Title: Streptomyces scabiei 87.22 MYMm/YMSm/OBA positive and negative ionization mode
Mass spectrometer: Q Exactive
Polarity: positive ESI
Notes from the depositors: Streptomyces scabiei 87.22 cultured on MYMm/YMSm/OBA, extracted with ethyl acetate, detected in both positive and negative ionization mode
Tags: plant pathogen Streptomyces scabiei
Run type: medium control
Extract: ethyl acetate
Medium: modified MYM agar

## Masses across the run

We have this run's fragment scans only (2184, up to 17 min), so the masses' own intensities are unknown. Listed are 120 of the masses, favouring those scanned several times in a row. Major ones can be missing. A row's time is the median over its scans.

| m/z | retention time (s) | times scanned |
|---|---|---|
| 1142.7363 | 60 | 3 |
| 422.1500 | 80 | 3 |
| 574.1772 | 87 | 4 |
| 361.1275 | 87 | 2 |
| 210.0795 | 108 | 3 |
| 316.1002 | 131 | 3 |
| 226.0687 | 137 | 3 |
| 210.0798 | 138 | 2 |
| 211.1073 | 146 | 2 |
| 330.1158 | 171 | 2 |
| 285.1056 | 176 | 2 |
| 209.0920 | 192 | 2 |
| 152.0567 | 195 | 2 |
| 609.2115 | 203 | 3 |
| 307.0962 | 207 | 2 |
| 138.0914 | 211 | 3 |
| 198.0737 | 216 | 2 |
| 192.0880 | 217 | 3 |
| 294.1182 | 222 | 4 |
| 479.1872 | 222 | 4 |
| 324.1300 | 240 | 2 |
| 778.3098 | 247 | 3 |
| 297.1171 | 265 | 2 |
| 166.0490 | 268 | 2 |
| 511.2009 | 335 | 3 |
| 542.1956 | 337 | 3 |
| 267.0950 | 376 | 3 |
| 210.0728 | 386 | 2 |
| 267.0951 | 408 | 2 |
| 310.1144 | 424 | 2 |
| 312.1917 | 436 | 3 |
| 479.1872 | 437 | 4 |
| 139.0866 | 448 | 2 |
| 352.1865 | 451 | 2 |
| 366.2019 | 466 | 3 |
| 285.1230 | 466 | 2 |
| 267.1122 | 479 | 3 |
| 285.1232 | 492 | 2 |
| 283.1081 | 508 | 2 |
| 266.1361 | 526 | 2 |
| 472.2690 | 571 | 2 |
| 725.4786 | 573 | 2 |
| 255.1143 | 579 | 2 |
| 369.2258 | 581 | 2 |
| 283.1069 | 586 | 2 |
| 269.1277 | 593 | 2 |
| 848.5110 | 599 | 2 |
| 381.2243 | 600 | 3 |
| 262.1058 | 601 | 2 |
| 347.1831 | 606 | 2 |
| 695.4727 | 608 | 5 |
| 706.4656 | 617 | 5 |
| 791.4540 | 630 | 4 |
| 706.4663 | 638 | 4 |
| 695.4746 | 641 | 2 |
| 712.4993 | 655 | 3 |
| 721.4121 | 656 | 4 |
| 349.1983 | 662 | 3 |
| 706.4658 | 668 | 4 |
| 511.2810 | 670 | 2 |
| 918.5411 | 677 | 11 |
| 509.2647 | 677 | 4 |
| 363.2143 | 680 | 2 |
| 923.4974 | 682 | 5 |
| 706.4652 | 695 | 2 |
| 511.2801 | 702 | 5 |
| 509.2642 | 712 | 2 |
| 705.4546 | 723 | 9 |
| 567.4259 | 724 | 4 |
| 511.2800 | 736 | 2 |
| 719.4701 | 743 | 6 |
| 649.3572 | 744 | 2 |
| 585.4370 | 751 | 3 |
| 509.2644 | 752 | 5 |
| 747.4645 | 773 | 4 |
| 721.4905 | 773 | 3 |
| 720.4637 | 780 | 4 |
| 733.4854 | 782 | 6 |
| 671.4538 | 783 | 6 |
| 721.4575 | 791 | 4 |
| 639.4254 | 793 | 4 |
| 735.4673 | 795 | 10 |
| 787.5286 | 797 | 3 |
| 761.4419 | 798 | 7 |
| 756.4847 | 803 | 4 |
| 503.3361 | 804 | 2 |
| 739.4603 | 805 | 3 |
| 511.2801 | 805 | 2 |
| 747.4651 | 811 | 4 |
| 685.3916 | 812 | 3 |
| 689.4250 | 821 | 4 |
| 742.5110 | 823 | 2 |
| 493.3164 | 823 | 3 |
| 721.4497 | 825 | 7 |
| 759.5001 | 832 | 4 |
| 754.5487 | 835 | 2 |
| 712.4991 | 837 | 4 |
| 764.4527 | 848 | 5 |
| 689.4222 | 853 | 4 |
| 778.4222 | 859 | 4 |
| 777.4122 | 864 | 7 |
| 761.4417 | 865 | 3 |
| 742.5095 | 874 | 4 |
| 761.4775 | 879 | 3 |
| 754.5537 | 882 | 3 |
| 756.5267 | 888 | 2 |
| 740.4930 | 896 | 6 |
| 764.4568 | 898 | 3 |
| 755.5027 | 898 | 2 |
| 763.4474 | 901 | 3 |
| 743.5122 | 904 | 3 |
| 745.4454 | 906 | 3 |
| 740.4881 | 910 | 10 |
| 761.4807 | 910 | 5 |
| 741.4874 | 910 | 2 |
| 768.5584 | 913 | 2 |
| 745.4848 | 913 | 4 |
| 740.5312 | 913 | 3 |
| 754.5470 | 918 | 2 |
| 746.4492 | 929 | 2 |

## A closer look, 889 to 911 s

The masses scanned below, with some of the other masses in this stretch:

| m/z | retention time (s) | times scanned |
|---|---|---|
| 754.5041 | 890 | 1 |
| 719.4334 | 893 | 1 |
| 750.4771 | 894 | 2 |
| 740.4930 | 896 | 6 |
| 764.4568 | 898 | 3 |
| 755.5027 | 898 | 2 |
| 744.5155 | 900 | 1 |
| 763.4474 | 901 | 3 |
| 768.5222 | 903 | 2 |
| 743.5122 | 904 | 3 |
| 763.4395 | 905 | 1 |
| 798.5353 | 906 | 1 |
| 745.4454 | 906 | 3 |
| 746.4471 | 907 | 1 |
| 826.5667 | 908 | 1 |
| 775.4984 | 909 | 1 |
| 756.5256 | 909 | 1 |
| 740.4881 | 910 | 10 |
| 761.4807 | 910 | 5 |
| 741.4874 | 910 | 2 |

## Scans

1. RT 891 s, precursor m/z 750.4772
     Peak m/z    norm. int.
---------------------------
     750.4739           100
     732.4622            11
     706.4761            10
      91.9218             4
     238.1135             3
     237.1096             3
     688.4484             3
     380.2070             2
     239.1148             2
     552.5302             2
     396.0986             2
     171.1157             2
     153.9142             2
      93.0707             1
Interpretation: The ion is C39H69NNaO11+. This ion alone may not settle the call.

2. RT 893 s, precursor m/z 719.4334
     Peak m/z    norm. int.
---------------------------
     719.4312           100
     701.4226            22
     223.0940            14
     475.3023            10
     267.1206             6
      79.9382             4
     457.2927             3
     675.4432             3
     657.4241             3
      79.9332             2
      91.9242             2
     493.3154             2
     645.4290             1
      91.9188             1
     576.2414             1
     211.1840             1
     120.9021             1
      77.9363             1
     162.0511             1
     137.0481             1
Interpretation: Ion C38H64NaO11+, likely [M+Na]+ of C38H64O11; structure open.
Assigned peaks:
223.0940 C10H16NaO4+
267.1206 C12H20NaO5+
457.2927 C26H42NaO5+
701.4226 C38H62NaO10+ (H2O lost)
719.4312 precursor

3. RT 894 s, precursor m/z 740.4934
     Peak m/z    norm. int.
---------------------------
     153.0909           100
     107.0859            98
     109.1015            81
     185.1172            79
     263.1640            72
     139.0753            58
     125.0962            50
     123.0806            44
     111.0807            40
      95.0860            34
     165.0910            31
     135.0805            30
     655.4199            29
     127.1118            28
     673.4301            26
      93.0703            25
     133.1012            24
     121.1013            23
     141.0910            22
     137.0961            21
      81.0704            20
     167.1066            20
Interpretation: Ion C40H70NO11+, likely [M+NH4]+ of C40H66O11; structure open.
Assigned peaks:
81.0704 C6H9+
93.0703 C7H9+
95.0860 C7H11+
107.0859 C8H11+
109.1015 C8H13+
111.0807 C7H11O+
121.1013 C9H13+
123.0806 C8H11O+
125.0962 C8H13O+
127.1118 C8H15O+
133.1012 C10H13+
135.0805 C9H11O+
137.0961 C9H13O+
139.0753 C8H11O2+
141.0910 C8H13O2+
153.0909 C9H13O2+
165.0910 C10H13O2+
167.1066 C10H15O2+
185.1172 C10H17O3+
263.1640 C16H23O3+
655.4199 C39H59O8+
673.4301 C39H61O9+

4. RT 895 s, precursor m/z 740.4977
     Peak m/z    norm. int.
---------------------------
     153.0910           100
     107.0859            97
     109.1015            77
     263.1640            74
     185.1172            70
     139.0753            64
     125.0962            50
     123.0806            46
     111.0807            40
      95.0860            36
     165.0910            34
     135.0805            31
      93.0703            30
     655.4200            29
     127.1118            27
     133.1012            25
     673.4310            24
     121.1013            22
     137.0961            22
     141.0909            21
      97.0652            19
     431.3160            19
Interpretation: Ion C40H70NO11+, likely [M+NH4]+ of C40H66O11; structure open.
Assigned peaks:
93.0703 C7H9+
95.0860 C7H11+
97.0652 C6H9O+
107.0859 C8H11+
109.1015 C8H13+
111.0807 C7H11O+
121.1013 C9H13+
123.0806 C8H11O+
125.0962 C8H13O+
127.1118 C8H15O+
133.1012 C10H13+
135.0805 C9H11O+
137.0961 C9H13O+
139.0753 C8H11O2+
141.0909 C8H13O2+
153.0910 C9H13O2+
165.0910 C10H13O2+
185.1172 C10H17O3+
263.1640 C16H23O3+
431.3160 C27H43O4+
655.4200 C39H59O8+
673.4310 C39H61O9+

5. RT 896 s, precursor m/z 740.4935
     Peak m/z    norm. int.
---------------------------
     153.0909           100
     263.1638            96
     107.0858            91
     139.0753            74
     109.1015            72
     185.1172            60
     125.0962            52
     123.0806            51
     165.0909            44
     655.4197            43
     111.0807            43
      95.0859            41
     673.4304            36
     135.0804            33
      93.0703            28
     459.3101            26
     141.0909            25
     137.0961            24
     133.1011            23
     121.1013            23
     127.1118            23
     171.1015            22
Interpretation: Ion C40H70NO11+, likely [M+NH4]+ of C40H66O11; structure open.
Assigned peaks:
93.0703 C7H9+
95.0859 C7H11+
107.0858 C8H11+
109.1015 C8H13+
111.0807 C7H11O+
121.1013 C9H13+
123.0806 C8H11O+
125.0962 C8H13O+
127.1118 C8H15O+
133.1011 C10H13+
135.0804 C9H11O+
137.0961 C9H13O+
139.0753 C8H11O2+
141.0909 C8H13O2+
153.0909 C9H13O2+
165.0909 C10H13O2+
171.1015 C9H15O3+
185.1172 C10H17O3+
263.1638 C16H23O3+
459.3101 C28H43O5+
655.4197 C39H59O8+
673.4304 C39H61O9+

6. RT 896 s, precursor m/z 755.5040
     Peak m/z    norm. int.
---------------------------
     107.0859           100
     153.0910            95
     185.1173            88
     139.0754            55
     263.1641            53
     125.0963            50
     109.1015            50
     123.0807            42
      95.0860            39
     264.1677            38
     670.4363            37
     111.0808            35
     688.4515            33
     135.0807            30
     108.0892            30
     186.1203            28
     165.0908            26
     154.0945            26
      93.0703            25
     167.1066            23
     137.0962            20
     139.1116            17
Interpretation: Ion formula probably C40H71N2O11+. This ion alone may not settle the call.
Assigned peaks:
93.0703 C7H9+
95.0860 C7H11+
107.0859 C8H11+
109.1015 C8H13+
111.0808 C7H11O+
123.0807 C8H11O+
125.0963 C8H13O+
135.0807 C9H11O+
137.0962 C9H13O+
139.0754 C8H11O2+
139.1116 C9H15O+
153.0910 C9H13O2+
165.0908 C10H13O2+
167.1066 C10H15O2+
185.1173 C10H17O3+
263.1641 C16H23O3+
688.4515 C35H64N2O11+•

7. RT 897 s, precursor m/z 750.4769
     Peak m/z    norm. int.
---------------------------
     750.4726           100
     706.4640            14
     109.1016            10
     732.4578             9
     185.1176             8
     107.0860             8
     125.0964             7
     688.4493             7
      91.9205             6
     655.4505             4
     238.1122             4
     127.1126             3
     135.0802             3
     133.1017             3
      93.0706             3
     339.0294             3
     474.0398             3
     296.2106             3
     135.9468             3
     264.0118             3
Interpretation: Low-mass fragments fit 135.0802 C9H11O+, 133.1017 C10H13+, 125.0964 C8H13O+, 109.1016 C8H13+, 107.0860 C8H11+.

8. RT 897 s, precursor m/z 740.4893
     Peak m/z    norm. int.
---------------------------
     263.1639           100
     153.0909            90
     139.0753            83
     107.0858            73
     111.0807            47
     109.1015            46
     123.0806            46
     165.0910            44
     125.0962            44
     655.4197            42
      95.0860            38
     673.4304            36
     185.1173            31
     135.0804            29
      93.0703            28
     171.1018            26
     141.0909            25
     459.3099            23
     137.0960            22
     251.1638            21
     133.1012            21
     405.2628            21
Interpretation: Low-mass fragments fit 171.1018 C9H15O3+, 141.0909 C8H13O2+, 137.0960 C9H13O+, 135.0804 C9H11O+, 133.1012 C10H13+, 125.0962 C8H13O+, 123.0806 C8H11O+, 111.0807 C7H11O+, 109.1015 C8H13+, 107.0858 C8H11+, 95.0860 C7H11+, 93.0703 C7H9+. Ranked ion formulas (unconfirmed): C47H66NO6+, score 0.34.

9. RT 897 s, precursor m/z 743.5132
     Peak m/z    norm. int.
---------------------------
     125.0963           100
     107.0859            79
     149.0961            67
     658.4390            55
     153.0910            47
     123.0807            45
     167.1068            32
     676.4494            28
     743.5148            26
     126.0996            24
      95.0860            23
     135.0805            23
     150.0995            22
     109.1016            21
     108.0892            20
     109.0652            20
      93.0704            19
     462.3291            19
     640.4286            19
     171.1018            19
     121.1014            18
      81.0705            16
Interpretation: Low-mass fragments fit 171.1018 C9H15O3+, 149.0961 C10H13O+, 135.0805 C9H11O+, 125.0963 C8H13O+, 123.0807 C8H11O+, 121.1014 C9H13+, 109.1016 C8H13+, 109.0652 C7H9O+, 107.0859 C8H11+, 95.0860 C7H11+, 93.0704 C7H9+, 81.0705 C6H9+.

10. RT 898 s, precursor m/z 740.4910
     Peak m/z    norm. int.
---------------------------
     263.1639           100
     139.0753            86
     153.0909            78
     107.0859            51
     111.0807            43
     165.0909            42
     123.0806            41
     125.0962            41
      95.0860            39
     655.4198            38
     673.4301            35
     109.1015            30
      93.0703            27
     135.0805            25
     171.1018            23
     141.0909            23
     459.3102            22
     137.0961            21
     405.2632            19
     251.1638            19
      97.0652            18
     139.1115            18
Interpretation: Ion C40H70NO11+, likely [M+NH4]+ of C40H66O11; structure open.
Assigned peaks:
93.0703 C7H9+
95.0860 C7H11+
97.0652 C6H9O+
107.0859 C8H11+
109.1015 C8H13+
111.0807 C7H11O+
123.0806 C8H11O+
125.0962 C8H13O+
135.0805 C9H11O+
137.0961 C9H13O+
139.0753 C8H11O2+
139.1115 C9H15O+
141.0909 C8H13O2+
153.0909 C9H13O2+
165.0909 C10H13O2+
171.1018 C9H15O3+
251.1638 C15H23O3+
263.1639 C16H23O3+
405.2632 C24H37O5+
459.3102 C28H43O5+
655.4198 C39H59O8+
673.4301 C39H61O9+

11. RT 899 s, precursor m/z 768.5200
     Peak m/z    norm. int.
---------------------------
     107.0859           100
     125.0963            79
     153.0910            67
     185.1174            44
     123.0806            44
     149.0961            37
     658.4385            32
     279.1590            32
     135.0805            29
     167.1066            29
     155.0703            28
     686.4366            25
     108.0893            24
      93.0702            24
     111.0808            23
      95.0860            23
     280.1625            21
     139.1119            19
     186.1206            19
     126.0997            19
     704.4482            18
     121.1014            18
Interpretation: Low-mass fragments fit 155.0703 C8H11O3+, 149.0961 C10H13O+, 139.1119 C9H15O+, 135.0805 C9H11O+, 125.0963 C8H13O+, 123.0806 C8H11O+, 121.1014 C9H13+, 111.0808 C7H11O+, 107.0859 C8H11+, 95.0860 C7H11+, 93.0702 C7H9+.

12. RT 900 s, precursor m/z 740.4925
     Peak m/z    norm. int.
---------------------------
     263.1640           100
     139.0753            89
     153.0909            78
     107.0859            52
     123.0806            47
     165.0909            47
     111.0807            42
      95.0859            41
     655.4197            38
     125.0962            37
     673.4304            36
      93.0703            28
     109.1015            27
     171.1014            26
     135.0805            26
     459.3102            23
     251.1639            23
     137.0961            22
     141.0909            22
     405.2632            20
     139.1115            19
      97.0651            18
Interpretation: Ion C40H70NO11+, likely [M+NH4]+ of C40H66O11; structure open.
Assigned peaks:
93.0703 C7H9+
95.0859 C7H11+
97.0651 C6H9O+
107.0859 C8H11+
109.1015 C8H13+
111.0807 C7H11O+
123.0806 C8H11O+
125.0962 C8H13O+
135.0805 C9H11O+
137.0961 C9H13O+
139.0753 C8H11O2+
139.1115 C9H15O+
141.0909 C8H13O2+
153.0909 C9H13O2+
165.0909 C10H13O2+
171.1014 C9H15O3+
251.1639 C15H23O3+
263.1640 C16H23O3+
405.2632 C24H37O5+
459.3102 C28H43O5+
655.4197 C39H59O8+
673.4304 C39H61O9+

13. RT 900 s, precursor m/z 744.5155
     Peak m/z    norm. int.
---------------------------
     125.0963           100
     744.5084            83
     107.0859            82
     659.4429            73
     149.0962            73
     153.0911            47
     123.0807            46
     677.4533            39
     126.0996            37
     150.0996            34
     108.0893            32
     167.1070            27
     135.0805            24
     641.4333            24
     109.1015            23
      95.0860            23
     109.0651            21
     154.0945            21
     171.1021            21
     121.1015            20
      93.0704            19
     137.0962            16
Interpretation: Low-mass fragments fit 171.1021 C9H15O3+, 167.1070 C10H15O2+, 149.0962 C10H13O+, 137.0962 C9H13O+, 135.0805 C9H11O+, 125.0963 C8H13O+, 123.0807 C8H11O+, 121.1015 C9H13+, 109.1015 C8H13+, 109.0651 C7H9O+, 107.0859 C8H11+, 95.0860 C7H11+, 93.0704 C7H9+. Ranked ion formulas (unconfirmed): C42H70N3O8+, score 0.20; C40H75NO9P+, score 0.15.

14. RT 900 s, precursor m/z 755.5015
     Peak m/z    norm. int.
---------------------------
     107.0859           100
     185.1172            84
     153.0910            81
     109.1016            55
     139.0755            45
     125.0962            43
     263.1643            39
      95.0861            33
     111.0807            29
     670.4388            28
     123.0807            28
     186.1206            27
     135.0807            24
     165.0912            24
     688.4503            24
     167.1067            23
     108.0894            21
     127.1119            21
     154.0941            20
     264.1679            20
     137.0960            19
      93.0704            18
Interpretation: Low-mass fragments fit 137.0960 C9H13O+, 135.0807 C9H11O+, 127.1119 C8H15O+, 125.0962 C8H13O+, 123.0807 C8H11O+, 111.0807 C7H11O+, 109.1016 C8H13+, 107.0859 C8H11+, 95.0861 C7H11+, 93.0704 C7H9+.

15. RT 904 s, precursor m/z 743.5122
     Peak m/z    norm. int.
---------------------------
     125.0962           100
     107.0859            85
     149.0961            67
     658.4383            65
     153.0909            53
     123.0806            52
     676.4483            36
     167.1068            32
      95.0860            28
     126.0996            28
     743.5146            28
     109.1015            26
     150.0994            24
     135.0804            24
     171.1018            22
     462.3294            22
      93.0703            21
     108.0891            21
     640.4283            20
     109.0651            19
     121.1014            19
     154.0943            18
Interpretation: Low-mass fragments fit 171.1018 C9H15O3+, 149.0961 C10H13O+, 135.0804 C9H11O+, 125.0962 C8H13O+, 123.0806 C8H11O+, 121.1014 C9H13+, 109.1015 C8H13+, 109.0651 C7H9O+, 107.0859 C8H11+, 95.0860 C7H11+, 93.0703 C7H9+. Ranked ion formulas (unconfirmed): C43H72N2O6P+, score 0.11.

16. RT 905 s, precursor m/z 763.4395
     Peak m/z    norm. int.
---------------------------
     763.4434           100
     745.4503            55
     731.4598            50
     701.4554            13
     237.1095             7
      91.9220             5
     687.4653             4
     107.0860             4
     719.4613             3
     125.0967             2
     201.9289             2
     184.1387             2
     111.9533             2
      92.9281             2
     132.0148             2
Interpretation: Ion formula probably C40H68KO11+. This ion alone may not settle the call. Much of the strong signal is not assigned to this ion.

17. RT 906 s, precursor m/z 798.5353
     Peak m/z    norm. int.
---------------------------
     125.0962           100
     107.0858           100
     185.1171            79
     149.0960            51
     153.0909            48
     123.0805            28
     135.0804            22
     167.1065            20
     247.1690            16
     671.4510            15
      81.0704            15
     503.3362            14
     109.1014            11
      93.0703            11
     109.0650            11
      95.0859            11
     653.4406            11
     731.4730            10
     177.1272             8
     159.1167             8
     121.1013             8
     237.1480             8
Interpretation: Tentatively COC(=O)C(C)C1OC(CC2CC(OC)C(C)C3(O2)OC(C)(C2CCC(C)(C4OC(C5OC(O)(COC(C)=O)C(C)CC5C)CC4C)O2)CC3C)CCC1C or a related isomer (C43H72O12, [M+NH4]+).
Structure candidates for C43H72O12 [M+NH4]+, most likely first:
COC(=O)C(C)C1OC(CC2CC(OC)C(C)C3(O2)OC(C)(C2CCC(C)(C4OC(C5OC(O)(COC(C)=O)C(C)CC5C)CC4C)O2)CC3C)CCC1C, p=22%
COC1CC(CC2CCC(C)C(C(C)C(=O)O)O2)OC2(OC(C)(C3CCC(C)(C4OC(C5OC(COC(C)=O)(OC)C(C)CC5C)CC4C)O3)CC2C)C1C (in silico), p=3%
something else, p=75%
Assigned peaks:
81.0704 C6H9+
93.0703 C7H9+
95.0859 C7H11+
107.0858 C8H11+
109.0650 C7H9O+
109.1014 C8H13+
121.1013 C9H13+
123.0805 C8H11O+
125.0962 C8H13O+
135.0804 C9H11O+
149.0960 C10H13O+
153.0909 C9H13O2+
159.1167 C12H15+
167.1065 C10H15O2+
177.1272 C12H17O+
185.1171 C10H17O3+
237.1480 C14H21O3+
247.1690 C16H23O2+
503.3362 C30H47O6+
653.4406 C40H61O7+
671.4510 C40H63O8+
731.4730 C42H67O10+

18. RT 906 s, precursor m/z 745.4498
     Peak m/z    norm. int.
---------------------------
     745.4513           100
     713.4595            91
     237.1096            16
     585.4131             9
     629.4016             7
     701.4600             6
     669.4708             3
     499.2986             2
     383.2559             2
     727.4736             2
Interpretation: The ion is C40H66NaO11+. This ion alone may not settle the call.

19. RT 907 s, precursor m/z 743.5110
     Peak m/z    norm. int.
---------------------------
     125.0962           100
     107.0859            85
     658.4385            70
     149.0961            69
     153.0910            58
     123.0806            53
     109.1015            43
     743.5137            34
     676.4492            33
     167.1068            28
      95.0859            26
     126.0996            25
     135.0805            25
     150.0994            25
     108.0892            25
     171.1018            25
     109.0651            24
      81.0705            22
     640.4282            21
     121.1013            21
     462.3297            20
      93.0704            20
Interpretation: Low-mass fragments fit 171.1018 C9H15O3+, 149.0961 C10H13O+, 135.0805 C9H11O+, 125.0962 C8H13O+, 123.0806 C8H11O+, 121.1013 C9H13+, 109.1015 C8H13+, 109.0651 C7H9O+, 107.0859 C8H11+, 95.0859 C7H11+, 93.0704 C7H9+, 81.0705 C6H9+.

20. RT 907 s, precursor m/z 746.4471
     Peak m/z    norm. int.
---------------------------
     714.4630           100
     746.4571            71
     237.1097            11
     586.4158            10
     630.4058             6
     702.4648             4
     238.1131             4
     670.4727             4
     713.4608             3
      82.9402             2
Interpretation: Ranked ion formulas (unconfirmed): C36H71NNaO9P2+, score 0.10.

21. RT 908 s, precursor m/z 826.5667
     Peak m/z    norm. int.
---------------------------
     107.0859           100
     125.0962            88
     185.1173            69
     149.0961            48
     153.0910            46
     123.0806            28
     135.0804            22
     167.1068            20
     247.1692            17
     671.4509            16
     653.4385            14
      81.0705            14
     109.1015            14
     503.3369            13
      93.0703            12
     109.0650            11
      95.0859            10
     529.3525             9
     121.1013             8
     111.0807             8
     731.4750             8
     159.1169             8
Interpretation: Tentatively COC1CC(CC2CCC(C)C(C(C)C(=O)O)O2)OC2(OC(C)(C3CCC(C)(C4OC(C5OC(COC(=O)C(C)C)(OC)C(C)CC5C)CC4C)O3)CC2C)C1C or a related isomer (C45H76O12, [M+NH4]+).
Structure candidates for C45H76O12 [M+NH4]+, most likely first:
COC1CC(CC2CCC(C)C(C(C)C(=O)O)O2)OC2(OC(C)(C3CCC(C)(C4OC(C5OC(COC(=O)C(C)C)(OC)C(C)CC5C)CC4C)O3)CC2C)C1C, p=18%
COC(=O)C(C)C1OC(CC2CC(OC)C(C)C3(O2)OC(C)(C2CCC(C)(C4OC(C5OC(O)(COC(=O)C(C)C)C(C)CC5C)CC4C)O2)CC3C)CCC1C (in silico), p=3%
something else, p=79%
Assigned peaks:
81.0705 C6H9+
93.0703 C7H9+
95.0859 C7H11+
107.0859 C8H11+
109.0650 C7H9O+
109.1015 C8H13+
111.0807 C7H11O+
121.1013 C9H13+
123.0806 C8H11O+
125.0962 C8H13O+
135.0804 C9H11O+
149.0961 C10H13O+
153.0910 C9H13O2+
159.1169 C12H15+
167.1068 C10H15O2+
185.1173 C10H17O3+
247.1692 C16H23O2+
503.3369 C30H47O6+
731.4750 C42H67O10+

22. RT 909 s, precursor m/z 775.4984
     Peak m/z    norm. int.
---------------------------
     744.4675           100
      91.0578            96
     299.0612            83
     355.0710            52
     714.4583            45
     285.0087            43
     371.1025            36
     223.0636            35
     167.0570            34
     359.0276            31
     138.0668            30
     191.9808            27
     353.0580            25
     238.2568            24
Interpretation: Likely siloxane background ion.

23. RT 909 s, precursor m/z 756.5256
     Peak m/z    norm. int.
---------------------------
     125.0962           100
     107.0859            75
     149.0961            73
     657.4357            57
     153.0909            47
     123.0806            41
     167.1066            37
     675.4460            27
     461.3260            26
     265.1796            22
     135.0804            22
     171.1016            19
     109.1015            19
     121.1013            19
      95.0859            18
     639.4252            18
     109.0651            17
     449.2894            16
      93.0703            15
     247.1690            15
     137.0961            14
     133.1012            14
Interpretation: Tentatively COCC1(O)OC(C2CC(C)C(C3(C)CCC(C4(C)CC(C)C5(OC(CC6CCC(C)C(C(C)C(=O)O)O6)CC(OC)C5C)O4)O3)O2)C(C)CC1C or a related isomer (C41H70O11, [M+NH4]+).
Assigned peaks:
93.0703 C7H9+
95.0859 C7H11+
107.0859 C8H11+
109.0651 C7H9O+
109.1015 C8H13+
121.1013 C9H13+
123.0806 C8H11O+
125.0962 C8H13O+
133.1012 C10H13+
135.0804 C9H11O+
137.0961 C9H13O+
149.0961 C10H13O+
153.0909 C9H13O2+
167.1066 C10H15O2+
171.1016 C9H15O3+
247.1690 C16H23O2+
265.1796 C16H25O3+
449.2894 C26H41O6+
461.3260 C28H45O5+
639.4252 C39H59O7+
657.4357 C39H61O8+
675.4460 C39H63O9+

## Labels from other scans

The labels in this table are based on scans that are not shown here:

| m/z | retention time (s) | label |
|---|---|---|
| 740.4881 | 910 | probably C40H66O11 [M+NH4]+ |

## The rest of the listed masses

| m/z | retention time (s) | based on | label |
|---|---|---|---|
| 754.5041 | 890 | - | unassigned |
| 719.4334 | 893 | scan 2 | probably C38H64O11 [M+Na]+ |
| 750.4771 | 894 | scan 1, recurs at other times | probably C39H69NNaO11+ (perhaps background, or a peak's tail) |
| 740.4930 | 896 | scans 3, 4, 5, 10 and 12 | probably C40H66O11 [M+NH4]+ |
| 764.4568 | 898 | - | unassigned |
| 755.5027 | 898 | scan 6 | tentatively C40H71N2O11+ |
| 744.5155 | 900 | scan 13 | unassigned |
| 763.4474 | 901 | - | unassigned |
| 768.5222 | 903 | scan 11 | unassigned |
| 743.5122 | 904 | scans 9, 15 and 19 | unassigned |
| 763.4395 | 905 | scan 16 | tentatively C40H68KO11+ (the spectrum may be mixed) |
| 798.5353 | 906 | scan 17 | tentatively COC(=O)C(C)C1OC(CC2CC(OC)C(C)C3(O2)OC(C)(C2CCC(C)(C4OC(C5OC(O)(COC(C)=O)C(C)CC5C)CC4C)O2)CC3C)CCC1C or an isomer, C43H72O12 [M+NH4]+ |
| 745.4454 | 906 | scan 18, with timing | probably [M+Na]+ of the molecule that gives 740.4881 (C40H66O11) |
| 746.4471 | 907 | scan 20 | unassigned |
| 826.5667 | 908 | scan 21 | tentatively COC1CC(CC2CCC(C)C(C(C)C(=O)O)O2)OC2(OC(C)(C3CCC(C)(C4OC(C5OC(COC(=O)C(C)C)(OC)C(C)CC5C)CC4C)O3)CC2C)C1C or an isomer, C45H76O12 [M+NH4]+ |
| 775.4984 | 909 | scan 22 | probably a siloxane background ion |
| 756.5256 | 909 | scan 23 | tentatively COCC1(O)OC(C2CC(C)C(C3(C)CCC(C4(C)CC(C)C5(OC(CC6CCC(C)C(C(C)C(=O)O)O6)CC(OC)C5C)O4)O3)O2)C(C)CC1C or an isomer, C41H70O11 [M+NH4]+ |
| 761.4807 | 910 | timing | probably [M+Na]+ of the molecule that gives 756.5256 (C41H70O11) |
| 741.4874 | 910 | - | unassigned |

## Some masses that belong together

- At 909 s, 2 masses probably come from one molecule, tentatively COCC1(O)OC(C2CC(C)C(C3(C)CCC(C4(C)CC(C)C5(OC(CC6CCC(C)C(C(C)C(=O)O)O6)CC(OC)C5C)O4)O3)O2)C(C)CC1C or an isomer (C41H70O11): 756.5256 [M+NH4]+ and 761.4807 [M+Na]+.
- At 910 s, 2 masses probably come from one molecule, C40H66O11: 740.4881 [M+NH4]+ and 745.4454 [M+Na]+.